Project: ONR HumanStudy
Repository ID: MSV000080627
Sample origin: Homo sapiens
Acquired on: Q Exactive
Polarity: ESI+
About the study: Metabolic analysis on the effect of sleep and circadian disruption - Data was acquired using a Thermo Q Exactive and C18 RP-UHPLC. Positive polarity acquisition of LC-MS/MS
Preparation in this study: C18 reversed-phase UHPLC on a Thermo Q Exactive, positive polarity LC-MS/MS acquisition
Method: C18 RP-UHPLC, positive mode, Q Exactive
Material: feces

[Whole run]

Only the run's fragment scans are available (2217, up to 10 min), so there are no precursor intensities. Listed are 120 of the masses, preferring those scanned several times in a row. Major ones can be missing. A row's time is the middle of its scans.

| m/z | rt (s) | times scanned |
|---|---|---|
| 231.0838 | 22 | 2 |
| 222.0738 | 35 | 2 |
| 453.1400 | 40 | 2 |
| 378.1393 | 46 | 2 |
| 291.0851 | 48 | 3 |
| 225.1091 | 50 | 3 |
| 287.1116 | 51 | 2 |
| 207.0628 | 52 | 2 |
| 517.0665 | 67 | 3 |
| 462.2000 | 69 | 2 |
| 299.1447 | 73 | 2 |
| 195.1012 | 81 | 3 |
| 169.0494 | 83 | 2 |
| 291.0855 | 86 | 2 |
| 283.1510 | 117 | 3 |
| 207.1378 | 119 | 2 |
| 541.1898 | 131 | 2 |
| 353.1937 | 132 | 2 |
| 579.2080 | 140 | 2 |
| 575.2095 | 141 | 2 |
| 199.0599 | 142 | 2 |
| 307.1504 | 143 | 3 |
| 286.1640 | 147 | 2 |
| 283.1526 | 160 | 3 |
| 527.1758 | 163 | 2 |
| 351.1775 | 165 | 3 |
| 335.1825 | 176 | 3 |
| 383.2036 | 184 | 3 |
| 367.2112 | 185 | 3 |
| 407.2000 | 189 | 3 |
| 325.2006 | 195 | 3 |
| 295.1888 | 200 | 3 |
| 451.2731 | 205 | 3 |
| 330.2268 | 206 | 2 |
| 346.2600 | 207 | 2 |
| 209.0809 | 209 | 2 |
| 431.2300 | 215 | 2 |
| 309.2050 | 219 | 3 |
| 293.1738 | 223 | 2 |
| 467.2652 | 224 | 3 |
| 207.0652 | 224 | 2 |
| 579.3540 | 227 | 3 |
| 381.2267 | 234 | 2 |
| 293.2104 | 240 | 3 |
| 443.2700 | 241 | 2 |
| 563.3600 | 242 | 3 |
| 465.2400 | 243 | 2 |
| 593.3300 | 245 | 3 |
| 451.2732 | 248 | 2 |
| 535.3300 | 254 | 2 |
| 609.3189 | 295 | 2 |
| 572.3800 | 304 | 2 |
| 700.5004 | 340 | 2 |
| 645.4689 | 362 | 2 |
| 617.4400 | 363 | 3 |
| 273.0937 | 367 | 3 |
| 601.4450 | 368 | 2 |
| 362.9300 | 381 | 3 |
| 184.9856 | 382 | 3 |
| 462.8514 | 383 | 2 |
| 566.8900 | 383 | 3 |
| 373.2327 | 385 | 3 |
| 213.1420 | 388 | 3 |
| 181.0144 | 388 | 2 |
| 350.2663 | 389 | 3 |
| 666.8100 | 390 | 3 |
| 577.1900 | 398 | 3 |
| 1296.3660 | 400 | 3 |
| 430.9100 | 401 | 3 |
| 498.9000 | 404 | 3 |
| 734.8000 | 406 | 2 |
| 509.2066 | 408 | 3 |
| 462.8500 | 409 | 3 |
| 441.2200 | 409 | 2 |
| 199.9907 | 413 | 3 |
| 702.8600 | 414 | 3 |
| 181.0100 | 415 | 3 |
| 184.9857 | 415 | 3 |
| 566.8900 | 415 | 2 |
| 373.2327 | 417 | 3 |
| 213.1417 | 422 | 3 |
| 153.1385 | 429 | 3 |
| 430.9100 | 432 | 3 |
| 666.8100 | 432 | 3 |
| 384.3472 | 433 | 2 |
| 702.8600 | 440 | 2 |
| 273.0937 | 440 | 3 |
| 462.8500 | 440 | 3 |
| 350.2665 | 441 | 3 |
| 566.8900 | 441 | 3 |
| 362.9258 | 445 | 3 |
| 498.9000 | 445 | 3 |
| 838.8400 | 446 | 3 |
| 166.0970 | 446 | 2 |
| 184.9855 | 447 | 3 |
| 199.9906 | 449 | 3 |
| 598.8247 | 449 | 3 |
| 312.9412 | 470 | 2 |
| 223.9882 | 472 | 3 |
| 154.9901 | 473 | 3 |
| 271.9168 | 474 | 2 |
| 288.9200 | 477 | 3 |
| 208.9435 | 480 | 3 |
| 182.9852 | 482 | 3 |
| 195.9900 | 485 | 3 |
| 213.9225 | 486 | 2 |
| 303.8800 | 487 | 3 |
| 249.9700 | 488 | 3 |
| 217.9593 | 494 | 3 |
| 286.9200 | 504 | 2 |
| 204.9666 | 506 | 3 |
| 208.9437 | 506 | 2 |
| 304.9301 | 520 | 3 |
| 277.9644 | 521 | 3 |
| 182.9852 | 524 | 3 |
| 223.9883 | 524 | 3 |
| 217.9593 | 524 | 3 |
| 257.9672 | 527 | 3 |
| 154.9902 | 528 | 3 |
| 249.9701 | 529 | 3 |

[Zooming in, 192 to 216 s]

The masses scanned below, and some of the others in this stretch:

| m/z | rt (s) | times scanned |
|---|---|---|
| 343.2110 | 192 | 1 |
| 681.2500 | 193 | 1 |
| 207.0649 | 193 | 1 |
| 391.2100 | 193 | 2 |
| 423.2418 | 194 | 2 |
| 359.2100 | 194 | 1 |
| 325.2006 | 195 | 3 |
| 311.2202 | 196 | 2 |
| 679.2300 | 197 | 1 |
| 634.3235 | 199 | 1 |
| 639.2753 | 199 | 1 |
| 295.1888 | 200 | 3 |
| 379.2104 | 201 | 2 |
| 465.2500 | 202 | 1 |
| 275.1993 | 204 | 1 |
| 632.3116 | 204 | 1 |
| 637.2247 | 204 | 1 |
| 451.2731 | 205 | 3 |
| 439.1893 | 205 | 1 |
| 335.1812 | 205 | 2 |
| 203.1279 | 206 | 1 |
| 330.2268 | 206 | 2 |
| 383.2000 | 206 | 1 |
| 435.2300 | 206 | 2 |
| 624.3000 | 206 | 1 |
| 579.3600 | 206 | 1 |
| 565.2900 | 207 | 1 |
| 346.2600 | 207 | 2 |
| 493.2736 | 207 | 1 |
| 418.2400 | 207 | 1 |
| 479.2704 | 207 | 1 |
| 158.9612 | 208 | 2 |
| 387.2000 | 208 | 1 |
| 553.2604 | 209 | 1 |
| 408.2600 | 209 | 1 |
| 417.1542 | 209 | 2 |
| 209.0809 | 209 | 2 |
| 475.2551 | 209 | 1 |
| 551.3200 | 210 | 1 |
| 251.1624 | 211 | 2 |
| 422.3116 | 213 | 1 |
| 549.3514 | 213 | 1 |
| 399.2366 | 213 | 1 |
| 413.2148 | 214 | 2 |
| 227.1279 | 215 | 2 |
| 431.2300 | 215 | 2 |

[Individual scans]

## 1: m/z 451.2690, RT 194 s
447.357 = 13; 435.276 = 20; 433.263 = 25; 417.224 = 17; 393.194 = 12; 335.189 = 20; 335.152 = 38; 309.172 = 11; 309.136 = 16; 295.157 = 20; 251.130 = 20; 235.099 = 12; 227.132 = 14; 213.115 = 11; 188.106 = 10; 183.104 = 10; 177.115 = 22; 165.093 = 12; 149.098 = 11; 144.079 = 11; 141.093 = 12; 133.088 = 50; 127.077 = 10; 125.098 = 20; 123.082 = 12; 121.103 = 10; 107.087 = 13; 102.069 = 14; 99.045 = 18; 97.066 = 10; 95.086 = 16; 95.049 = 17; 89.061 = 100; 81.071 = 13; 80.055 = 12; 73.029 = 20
Small ions: 107.087 C8H11+, 99.045 C5H7O2+, 97.066 C6H9O+, 95.086 C7H11+, 89.061 C4H9O2+, 81.071 C6H9+, 73.029 C3H5O2+.

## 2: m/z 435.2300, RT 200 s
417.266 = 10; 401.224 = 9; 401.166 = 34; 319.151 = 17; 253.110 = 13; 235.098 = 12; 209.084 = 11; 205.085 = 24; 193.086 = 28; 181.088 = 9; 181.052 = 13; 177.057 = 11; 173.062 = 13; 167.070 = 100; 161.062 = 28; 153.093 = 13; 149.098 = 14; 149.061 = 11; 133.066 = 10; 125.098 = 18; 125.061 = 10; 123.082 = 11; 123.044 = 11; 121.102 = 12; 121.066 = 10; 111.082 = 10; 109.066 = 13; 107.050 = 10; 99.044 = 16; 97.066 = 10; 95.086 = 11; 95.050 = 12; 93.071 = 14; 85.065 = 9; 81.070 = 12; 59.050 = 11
Best ion formula, uncertain: C22H36NaO7+. This ion alone may not settle the call. (p = 0.73).
Peak assignments:
59.050: C3H7O+
81.070: C6H9+
85.065: C5H9O+
93.071: C7H9+
95.050: C6H7O+
95.086: C7H11+
97.066: C6H9O+
99.044: C5H7O2+
107.050: C7H7O+
109.066: C7H9O+
111.082: C7H11O+
121.102: C9H13+
123.044: C7H7O2+
167.070: C9H11O3+
193.086: C11H13O3+
205.085: C12H13O3+
235.098: C13H15O4+
319.151: C16H24NaO5+ loss of C6H12O2

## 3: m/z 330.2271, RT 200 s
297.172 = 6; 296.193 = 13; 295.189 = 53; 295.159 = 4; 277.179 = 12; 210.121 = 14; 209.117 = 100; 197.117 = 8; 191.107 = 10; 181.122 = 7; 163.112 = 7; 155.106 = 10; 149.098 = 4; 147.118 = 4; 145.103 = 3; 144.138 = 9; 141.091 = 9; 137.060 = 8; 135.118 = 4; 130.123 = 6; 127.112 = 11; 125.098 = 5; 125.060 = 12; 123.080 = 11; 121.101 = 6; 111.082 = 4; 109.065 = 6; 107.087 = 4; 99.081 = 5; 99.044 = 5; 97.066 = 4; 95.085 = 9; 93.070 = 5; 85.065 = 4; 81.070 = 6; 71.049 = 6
C17H32NO5+; most likely C17H28O5 as [M+NH4]+. No structure assigned. Much of the strong signal is not assigned to this ion.

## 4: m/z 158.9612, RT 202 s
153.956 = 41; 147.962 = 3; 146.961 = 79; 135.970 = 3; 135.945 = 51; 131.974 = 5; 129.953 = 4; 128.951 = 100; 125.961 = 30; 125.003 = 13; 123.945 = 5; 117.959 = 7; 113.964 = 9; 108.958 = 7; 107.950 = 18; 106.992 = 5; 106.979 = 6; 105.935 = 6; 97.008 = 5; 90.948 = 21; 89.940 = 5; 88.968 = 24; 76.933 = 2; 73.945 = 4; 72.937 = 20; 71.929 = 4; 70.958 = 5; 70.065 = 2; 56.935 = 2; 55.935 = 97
Likely inorganic or metal-containing ion. (p = 0.80)

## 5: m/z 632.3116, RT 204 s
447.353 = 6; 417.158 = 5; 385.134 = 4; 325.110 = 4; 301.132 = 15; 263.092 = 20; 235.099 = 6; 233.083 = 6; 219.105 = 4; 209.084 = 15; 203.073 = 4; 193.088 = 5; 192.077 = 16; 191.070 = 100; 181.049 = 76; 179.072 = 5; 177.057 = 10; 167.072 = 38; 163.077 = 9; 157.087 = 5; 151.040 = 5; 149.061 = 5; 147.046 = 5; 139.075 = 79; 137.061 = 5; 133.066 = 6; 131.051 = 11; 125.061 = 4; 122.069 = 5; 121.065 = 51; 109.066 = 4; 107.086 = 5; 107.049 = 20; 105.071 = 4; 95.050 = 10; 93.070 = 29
Small ions: 107.086 C8H11+, 93.070 C7H9+.

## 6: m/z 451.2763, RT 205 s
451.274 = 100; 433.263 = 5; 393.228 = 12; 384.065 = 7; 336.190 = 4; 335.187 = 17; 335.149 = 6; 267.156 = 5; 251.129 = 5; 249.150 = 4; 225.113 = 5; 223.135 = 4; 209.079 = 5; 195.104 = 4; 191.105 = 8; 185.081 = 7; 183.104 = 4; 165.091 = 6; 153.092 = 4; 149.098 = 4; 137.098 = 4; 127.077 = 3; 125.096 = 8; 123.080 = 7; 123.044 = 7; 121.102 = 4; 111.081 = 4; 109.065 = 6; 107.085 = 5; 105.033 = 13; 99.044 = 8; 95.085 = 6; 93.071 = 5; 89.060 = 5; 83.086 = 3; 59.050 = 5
Small ions: 127.077 C7H11O2+, 121.102 C9H13+, 111.081 C7H11O+, 107.085 C8H11+, 95.085 C7H11+, 93.071 C7H9+, 89.060 C4H9O2+, 83.086 C6H11+, 59.050 C3H7O+. Tentative formulas, best first: C24H39N2O6+, score 0.15.

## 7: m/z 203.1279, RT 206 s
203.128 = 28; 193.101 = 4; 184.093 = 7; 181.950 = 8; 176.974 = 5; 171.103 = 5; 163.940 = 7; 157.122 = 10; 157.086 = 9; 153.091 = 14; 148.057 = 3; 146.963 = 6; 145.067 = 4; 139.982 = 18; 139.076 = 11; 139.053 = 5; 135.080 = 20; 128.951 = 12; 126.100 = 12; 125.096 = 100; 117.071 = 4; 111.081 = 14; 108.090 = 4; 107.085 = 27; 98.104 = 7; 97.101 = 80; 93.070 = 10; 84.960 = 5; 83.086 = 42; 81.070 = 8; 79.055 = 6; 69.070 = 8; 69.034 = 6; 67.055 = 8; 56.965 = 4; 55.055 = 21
Composition C10H19O4+; not identified further. (p = 1.00).
Peak assignments:
55.055: C4H7+ loss of C6H12O4
67.055: C5H7+ loss of C5H12O4
69.034: C4H5O+ loss of C6H14O3
69.070: C5H9+ loss of C5H10O4
79.055: C6H7+
81.070: C6H9+ loss of C4H10O4
83.086: C6H11+ loss of C4H8O4
93.070: C7H9+
97.101: C7H13+ loss of C3H6O4
107.085: C8H11+
111.081: C7H11O+ loss of C3H8O3
117.071: C9H9+
139.076: C8H11O2+
153.091: C9H13O2+
157.086: C8H13O3+ loss of C2H6O
157.122: C9H17O2+ loss of CH2O2
203.128: C10H19O4+ precursor

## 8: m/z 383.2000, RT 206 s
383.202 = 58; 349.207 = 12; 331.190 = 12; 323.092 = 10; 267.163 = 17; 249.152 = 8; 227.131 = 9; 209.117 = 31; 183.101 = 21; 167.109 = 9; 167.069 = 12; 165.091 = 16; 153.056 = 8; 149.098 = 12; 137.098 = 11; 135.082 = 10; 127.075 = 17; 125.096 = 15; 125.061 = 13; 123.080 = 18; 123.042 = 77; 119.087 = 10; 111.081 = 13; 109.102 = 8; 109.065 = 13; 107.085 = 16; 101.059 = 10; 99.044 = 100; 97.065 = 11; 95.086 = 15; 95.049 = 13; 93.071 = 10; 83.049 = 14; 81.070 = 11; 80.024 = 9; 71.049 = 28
Small ions: 109.102 C8H13+, 107.085 C8H11+, 95.086 C7H11+, 93.071 C7H9+, 81.070 C6H9+.

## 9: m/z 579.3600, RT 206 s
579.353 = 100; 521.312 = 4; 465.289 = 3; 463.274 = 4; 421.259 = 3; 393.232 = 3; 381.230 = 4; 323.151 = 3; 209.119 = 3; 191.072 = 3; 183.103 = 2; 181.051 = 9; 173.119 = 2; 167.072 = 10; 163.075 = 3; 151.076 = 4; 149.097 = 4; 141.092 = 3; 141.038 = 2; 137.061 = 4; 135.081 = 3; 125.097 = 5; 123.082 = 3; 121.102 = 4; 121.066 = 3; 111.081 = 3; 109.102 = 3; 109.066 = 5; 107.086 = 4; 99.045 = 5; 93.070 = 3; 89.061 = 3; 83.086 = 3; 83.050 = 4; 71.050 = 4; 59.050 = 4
Small ions: 141.092 C8H13O2+, 121.102 C9H13+, 109.102 C8H13+, 107.086 C8H11+, 93.070 C7H9+, 89.061 C4H9O2+, 83.086 C6H11+, 59.050 C3H7O+.

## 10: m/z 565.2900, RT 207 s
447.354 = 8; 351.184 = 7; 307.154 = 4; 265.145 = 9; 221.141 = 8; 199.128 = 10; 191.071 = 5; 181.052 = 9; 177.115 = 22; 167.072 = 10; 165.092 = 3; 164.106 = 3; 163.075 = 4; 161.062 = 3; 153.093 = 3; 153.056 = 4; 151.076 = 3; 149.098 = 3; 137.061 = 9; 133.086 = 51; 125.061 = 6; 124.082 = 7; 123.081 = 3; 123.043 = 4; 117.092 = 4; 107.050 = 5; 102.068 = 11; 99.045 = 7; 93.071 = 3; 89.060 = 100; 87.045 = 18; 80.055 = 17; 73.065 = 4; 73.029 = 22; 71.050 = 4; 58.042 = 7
Small ions: 125.061 C7H9O2+, 99.045 C5H7O2+, 89.060 C4H9O2+, 87.045 C4H7O2+, 73.029 C3H5O2+.

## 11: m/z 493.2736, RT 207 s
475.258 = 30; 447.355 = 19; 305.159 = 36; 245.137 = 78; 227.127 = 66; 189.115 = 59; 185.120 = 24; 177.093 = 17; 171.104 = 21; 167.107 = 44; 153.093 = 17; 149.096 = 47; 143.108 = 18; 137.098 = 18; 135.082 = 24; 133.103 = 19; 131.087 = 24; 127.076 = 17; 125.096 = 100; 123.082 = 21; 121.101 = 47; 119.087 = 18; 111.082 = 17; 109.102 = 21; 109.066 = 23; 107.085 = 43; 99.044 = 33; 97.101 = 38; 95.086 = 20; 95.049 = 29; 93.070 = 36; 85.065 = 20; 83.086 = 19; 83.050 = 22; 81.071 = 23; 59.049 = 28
Small ions: 127.076 C7H11O2+, 121.101 C9H13+, 119.087 C9H11+, 111.082 C7H11O+, 109.102 C8H13+, 109.066 C7H9O+, 107.085 C8H11+, 97.101 C7H13+, 95.086 C7H11+, 93.070 C7H9+, 83.086 C6H11+, 81.071 C6H9+, 59.049 C3H7O+. Tentative formulas, best first: C22H41N2O10+, score 0.10.

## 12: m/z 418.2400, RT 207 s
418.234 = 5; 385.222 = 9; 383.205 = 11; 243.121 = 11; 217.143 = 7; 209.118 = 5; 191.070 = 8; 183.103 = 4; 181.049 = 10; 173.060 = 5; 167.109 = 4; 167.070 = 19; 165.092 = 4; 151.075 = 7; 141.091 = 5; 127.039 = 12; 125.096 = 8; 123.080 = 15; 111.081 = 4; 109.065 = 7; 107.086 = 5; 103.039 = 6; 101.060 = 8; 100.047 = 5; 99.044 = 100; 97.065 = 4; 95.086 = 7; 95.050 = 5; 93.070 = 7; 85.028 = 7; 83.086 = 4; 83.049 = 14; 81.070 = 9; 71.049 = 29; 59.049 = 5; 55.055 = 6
C20H36NO8+; most likely C20H32O8 as [M+NH4]+. No structure assigned. A better scan would help confirm this. (p = 0.78).
Peak assignments:
55.055: C4H7+
59.049: C3H7O+
71.049: C4H7O+
81.070: C6H9+
83.049: C5H7O+
83.086: C6H11+
85.028: C4H5O2+
93.070: C7H9+
95.050: C6H7O+
95.086: C7H11+
99.044: C5H7O2+
101.060: C5H9O2+
103.039: C4H7O3+
107.086: C8H11+
109.065: C7H9O+
111.081: C7H11O+
127.039: C6H7O3+
141.091: C8H13O2+
151.075: C9H11O2+
167.070: C9H11O3+
173.060: C11H9O2+
181.049: C9H9O4+
191.070: C11H11O3+
209.118: C12H17O3+
217.143: C11H21O4+
243.121: C12H19O5+ loss of C8H17NO3
383.205: C20H31O7+ loss of H2O + NH3

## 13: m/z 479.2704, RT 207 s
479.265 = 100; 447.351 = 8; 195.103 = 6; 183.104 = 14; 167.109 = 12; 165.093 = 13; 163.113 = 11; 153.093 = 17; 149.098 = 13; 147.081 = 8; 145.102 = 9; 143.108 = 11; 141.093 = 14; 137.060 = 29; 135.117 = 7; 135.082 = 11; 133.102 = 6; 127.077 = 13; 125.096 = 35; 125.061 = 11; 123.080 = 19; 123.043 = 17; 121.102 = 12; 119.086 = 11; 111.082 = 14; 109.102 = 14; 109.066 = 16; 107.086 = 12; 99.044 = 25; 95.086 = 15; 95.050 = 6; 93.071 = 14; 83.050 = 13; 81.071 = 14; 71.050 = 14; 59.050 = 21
Small ions: 135.117 C10H15+, 125.061 C7H9O2+, 121.102 C9H13+, 119.086 C9H11+, 111.082 C7H11O+, 109.102 C8H13+, 109.066 C7H9O+, 107.086 C8H11+, 95.086 C7H11+, 93.071 C7H9+, 81.071 C6H9+, 59.050 C3H7O+.

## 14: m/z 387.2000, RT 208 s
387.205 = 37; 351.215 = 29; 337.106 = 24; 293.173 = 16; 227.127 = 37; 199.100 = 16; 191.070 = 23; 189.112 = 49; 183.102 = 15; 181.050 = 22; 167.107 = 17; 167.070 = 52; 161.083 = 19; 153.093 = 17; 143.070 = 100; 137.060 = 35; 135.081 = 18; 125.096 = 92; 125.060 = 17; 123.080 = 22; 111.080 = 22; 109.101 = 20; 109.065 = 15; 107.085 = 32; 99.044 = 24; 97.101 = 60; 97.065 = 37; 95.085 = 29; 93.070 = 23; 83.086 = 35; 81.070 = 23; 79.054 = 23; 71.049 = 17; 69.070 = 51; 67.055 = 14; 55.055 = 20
C19H31O8+; most likely C19H30O8 as [M+H]+. No structure assigned. A better scan would help confirm this. (p = 0.73).
Peak assignments:
55.055: C4H7+
67.055: C5H7+
69.070: C5H9+
71.049: C4H7O+
79.054: C6H7+
81.070: C6H9+
83.086: C6H11+
93.070: C7H9+
95.085: C7H11+
97.065: C6H9O+
97.101: C7H13+
99.044: C5H7O2+
107.085: C8H11+
109.065: C7H9O+
109.101: C8H13+
111.080: C7H11O+
125.060: C7H9O2+
137.060: C8H9O2+
143.070: C7H11O3+
167.070: C9H11O3+
167.107: C10H15O2+
181.050: C9H9O4+
183.102: C10H15O3+
189.112: C9H17O4+ loss of C10H14O4
191.070: C11H11O3+
227.127: C12H19O4+ loss of C7H12O4
293.173: C17H25O4+ loss of C2H6O4
387.205: C19H31O8+ precursor

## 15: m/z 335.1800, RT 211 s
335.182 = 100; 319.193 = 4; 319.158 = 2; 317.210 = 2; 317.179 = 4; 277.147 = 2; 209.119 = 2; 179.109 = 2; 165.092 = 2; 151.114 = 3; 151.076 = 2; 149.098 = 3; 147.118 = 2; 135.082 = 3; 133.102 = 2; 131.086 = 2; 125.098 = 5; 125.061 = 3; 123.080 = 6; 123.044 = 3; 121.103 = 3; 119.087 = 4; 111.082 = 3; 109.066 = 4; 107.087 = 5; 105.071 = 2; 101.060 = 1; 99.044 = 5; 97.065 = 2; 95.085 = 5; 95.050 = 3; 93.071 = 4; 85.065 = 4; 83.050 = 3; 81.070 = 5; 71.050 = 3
Comes out with scan 3, and the two masses fit one molecule, C17H28O5, as [M+NH4]+ there and [M+Na]+ here. That would make the ion C17H28NaO5+.
Peak assignments:
71.050: C4H7O+
81.070: C6H9+
83.050: C5H7O+
85.065: C5H9O+
93.071: C7H9+
95.050: C6H7O+
95.085: C7H11+
97.065: C6H9O+
99.044: C5H7O2+
101.060: C5H9O2+
105.071: C8H9+
107.087: C8H11+
109.066: C7H9O+
111.082: C7H11O+
119.087: C9H11+
123.044: C7H7O2+
125.061: C7H9O2+
131.086: C10H11+
133.102: C10H13+
151.076: C9H11O2+ loss of C8H17NaO3
165.092: C10H13O2+ loss of C7H15NaO3
335.182: C17H28NaO5+ precursor

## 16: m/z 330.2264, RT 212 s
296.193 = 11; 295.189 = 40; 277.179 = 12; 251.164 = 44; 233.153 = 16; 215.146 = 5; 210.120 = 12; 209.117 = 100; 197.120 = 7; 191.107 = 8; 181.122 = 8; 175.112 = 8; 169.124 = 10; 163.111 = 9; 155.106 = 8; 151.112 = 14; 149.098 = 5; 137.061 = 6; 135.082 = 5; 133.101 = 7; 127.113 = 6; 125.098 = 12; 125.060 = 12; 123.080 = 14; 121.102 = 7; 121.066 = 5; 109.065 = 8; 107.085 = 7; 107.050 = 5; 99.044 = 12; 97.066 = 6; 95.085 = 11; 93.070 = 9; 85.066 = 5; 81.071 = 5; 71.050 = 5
C17H32NO5+; most likely C17H28O5 as [M+NH4]+. No structure assigned. (p = 0.81).
Peak assignments:
71.050: C4H7O+
81.071: C6H9+
85.066: C5H9O+
93.070: C7H9+
95.085: C7H11+
97.066: C6H9O+
99.044: C5H7O2+
107.050: C7H7O+
107.085: C8H11+
109.065: C7H9O+
121.066: C8H9O+
121.102: C9H13+
125.060: C7H9O2+
127.113: C8H15O+
133.101: C10H13+
151.112: C10H15O+ loss of C7H17NO4
155.106: C9H15O2+ loss of C8H17NO3
163.111: C11H15O+
175.112: C12H15O+
181.122: C11H17O2+ loss of C6H15NO3
233.153: C15H21O2+
251.164: C15H23O3+
277.179: C17H25O3+ loss of 2 H2O + NH3
295.189: C17H27O4+ loss of H2O + NH3

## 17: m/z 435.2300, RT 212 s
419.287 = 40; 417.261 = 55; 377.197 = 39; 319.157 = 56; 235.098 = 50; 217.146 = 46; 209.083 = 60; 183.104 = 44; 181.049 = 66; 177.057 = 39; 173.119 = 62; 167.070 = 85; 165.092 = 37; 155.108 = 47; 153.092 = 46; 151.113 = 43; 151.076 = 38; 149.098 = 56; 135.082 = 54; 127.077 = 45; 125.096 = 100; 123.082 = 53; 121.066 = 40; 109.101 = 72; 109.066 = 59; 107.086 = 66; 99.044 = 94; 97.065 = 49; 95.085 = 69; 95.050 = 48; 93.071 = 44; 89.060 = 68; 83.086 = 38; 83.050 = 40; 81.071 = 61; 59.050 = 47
C22H36NaO7+; most likely C22H36O7 as [M+Na]+. No structure assigned. This ion alone may not settle the call. (p = 0.80).
Peak assignments:
59.050: C3H7O+
81.071: C6H9+
83.050: C5H7O+
83.086: C6H11+
89.060: C4H9O2+
93.071: C7H9+
95.050: C6H7O+
95.085: C7H11+
97.065: C6H9O+
99.044: C5H7O2+
107.086: C8H11+
109.066: C7H9O+
109.101: C8H13+
121.066: C8H9O+
127.077: C7H11O2+
151.076: C9H11O2+
165.092: C10H13O2+
167.070: C9H11O3+
181.049: C9H9O4+
235.098: C13H15O4+

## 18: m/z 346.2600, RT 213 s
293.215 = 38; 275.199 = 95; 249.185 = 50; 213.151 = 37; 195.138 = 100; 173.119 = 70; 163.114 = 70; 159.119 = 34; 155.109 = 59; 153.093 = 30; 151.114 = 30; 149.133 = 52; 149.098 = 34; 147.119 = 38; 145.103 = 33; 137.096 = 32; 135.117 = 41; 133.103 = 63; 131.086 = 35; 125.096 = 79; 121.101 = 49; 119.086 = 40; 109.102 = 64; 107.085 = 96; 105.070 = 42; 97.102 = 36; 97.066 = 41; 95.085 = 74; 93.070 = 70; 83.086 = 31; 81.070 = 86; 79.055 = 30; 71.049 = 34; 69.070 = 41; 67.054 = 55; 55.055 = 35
Composition C18H36NO5+; not identified further. (p = 1.00).
Peak assignments:
55.055: C4H7+
67.054: C5H7+
69.070: C5H9+
71.049: C4H7O+
79.055: C6H7+
81.070: C6H9+
83.086: C6H11+
93.070: C7H9+
95.085: C7H11+
97.066: C6H9O+
97.102: C7H13+
105.070: C8H9+
107.085: C8H11+
109.102: C8H13+
119.086: C9H11+
121.101: C9H13+
131.086: C10H11+
135.117: C10H15+
137.096: C9H13O+
149.133: C11H17+
249.185: C16H25O2+
275.199: C18H27O2+

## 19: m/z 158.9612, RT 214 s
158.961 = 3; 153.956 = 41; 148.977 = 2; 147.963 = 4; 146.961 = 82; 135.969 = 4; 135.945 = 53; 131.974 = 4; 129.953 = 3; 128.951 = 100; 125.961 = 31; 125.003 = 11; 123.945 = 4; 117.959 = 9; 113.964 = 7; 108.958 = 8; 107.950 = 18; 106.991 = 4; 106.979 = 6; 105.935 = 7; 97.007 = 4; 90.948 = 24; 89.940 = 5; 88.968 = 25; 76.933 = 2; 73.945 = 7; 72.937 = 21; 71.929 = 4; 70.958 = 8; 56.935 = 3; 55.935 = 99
Likely inorganic or metal-containing ion. (p = 0.80)

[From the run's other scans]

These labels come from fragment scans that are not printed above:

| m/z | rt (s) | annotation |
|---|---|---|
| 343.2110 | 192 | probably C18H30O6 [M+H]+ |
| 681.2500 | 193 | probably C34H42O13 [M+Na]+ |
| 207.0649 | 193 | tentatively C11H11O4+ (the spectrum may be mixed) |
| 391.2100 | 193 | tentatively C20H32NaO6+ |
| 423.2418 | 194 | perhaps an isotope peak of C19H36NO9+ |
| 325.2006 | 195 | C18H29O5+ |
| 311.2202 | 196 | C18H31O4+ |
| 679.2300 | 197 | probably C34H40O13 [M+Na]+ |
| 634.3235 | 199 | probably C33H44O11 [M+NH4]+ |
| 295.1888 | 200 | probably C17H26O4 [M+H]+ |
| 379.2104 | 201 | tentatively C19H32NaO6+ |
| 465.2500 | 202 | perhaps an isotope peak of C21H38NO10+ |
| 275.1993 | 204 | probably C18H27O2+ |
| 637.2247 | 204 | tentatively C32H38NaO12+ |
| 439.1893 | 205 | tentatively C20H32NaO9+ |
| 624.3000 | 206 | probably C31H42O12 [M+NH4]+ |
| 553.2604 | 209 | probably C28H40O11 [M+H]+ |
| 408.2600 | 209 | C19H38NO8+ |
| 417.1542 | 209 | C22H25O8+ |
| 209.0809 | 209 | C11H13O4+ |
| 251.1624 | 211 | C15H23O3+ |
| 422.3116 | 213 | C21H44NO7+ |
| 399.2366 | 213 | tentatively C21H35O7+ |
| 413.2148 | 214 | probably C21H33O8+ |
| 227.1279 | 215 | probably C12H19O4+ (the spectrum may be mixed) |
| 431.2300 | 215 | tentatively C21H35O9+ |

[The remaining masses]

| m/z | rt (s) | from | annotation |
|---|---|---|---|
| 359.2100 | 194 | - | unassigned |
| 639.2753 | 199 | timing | probably [M+Na]+ of the molecule that gives 634.3235 (C33H44O11) |
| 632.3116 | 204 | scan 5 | unassigned |
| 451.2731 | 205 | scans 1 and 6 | unassigned |
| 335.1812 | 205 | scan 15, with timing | probably [M+Na]+ of the molecule that gives 330.2268 (C17H28O5) |
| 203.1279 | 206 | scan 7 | C10H19O4+ |
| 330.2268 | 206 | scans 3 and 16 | probably C17H28O5 [M+NH4]+ (the spectrum may be mixed) |
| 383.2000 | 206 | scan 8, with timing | probably [M+H-H2O]+ of the molecule that gives 418.2400 (C20H32O8) |
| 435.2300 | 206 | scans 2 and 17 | probably C22H36O7 [M+Na]+ |
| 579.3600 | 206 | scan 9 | unassigned |
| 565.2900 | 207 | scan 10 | unassigned |
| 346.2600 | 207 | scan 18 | C18H36NO5+ |
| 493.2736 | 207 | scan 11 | unassigned |
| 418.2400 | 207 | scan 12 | probably C20H32O8 [M+NH4]+ |
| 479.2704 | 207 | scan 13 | unassigned |
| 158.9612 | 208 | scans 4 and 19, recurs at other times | probably an inorganic or metal-containing ion (perhaps background, or a peak's tail) |
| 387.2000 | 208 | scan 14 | probably C19H30O8 [M+H]+ |
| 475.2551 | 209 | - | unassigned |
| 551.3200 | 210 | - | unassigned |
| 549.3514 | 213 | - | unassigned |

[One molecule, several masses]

- At 199 s, 2 masses probably come from one molecule, C33H44O11: 634.3235 [M+NH4]+ and 639.2753 [M+Na]+.
- At 206 s, 2 masses probably come from one molecule, C17H28O5: 330.2268 [M+NH4]+ and 335.1812 [M+Na]+.
- At 207 s, 2 masses probably come from one molecule, C20H32O8: 418.2400 [M+NH4]+ and 383.2000 [M+H-H2O]+.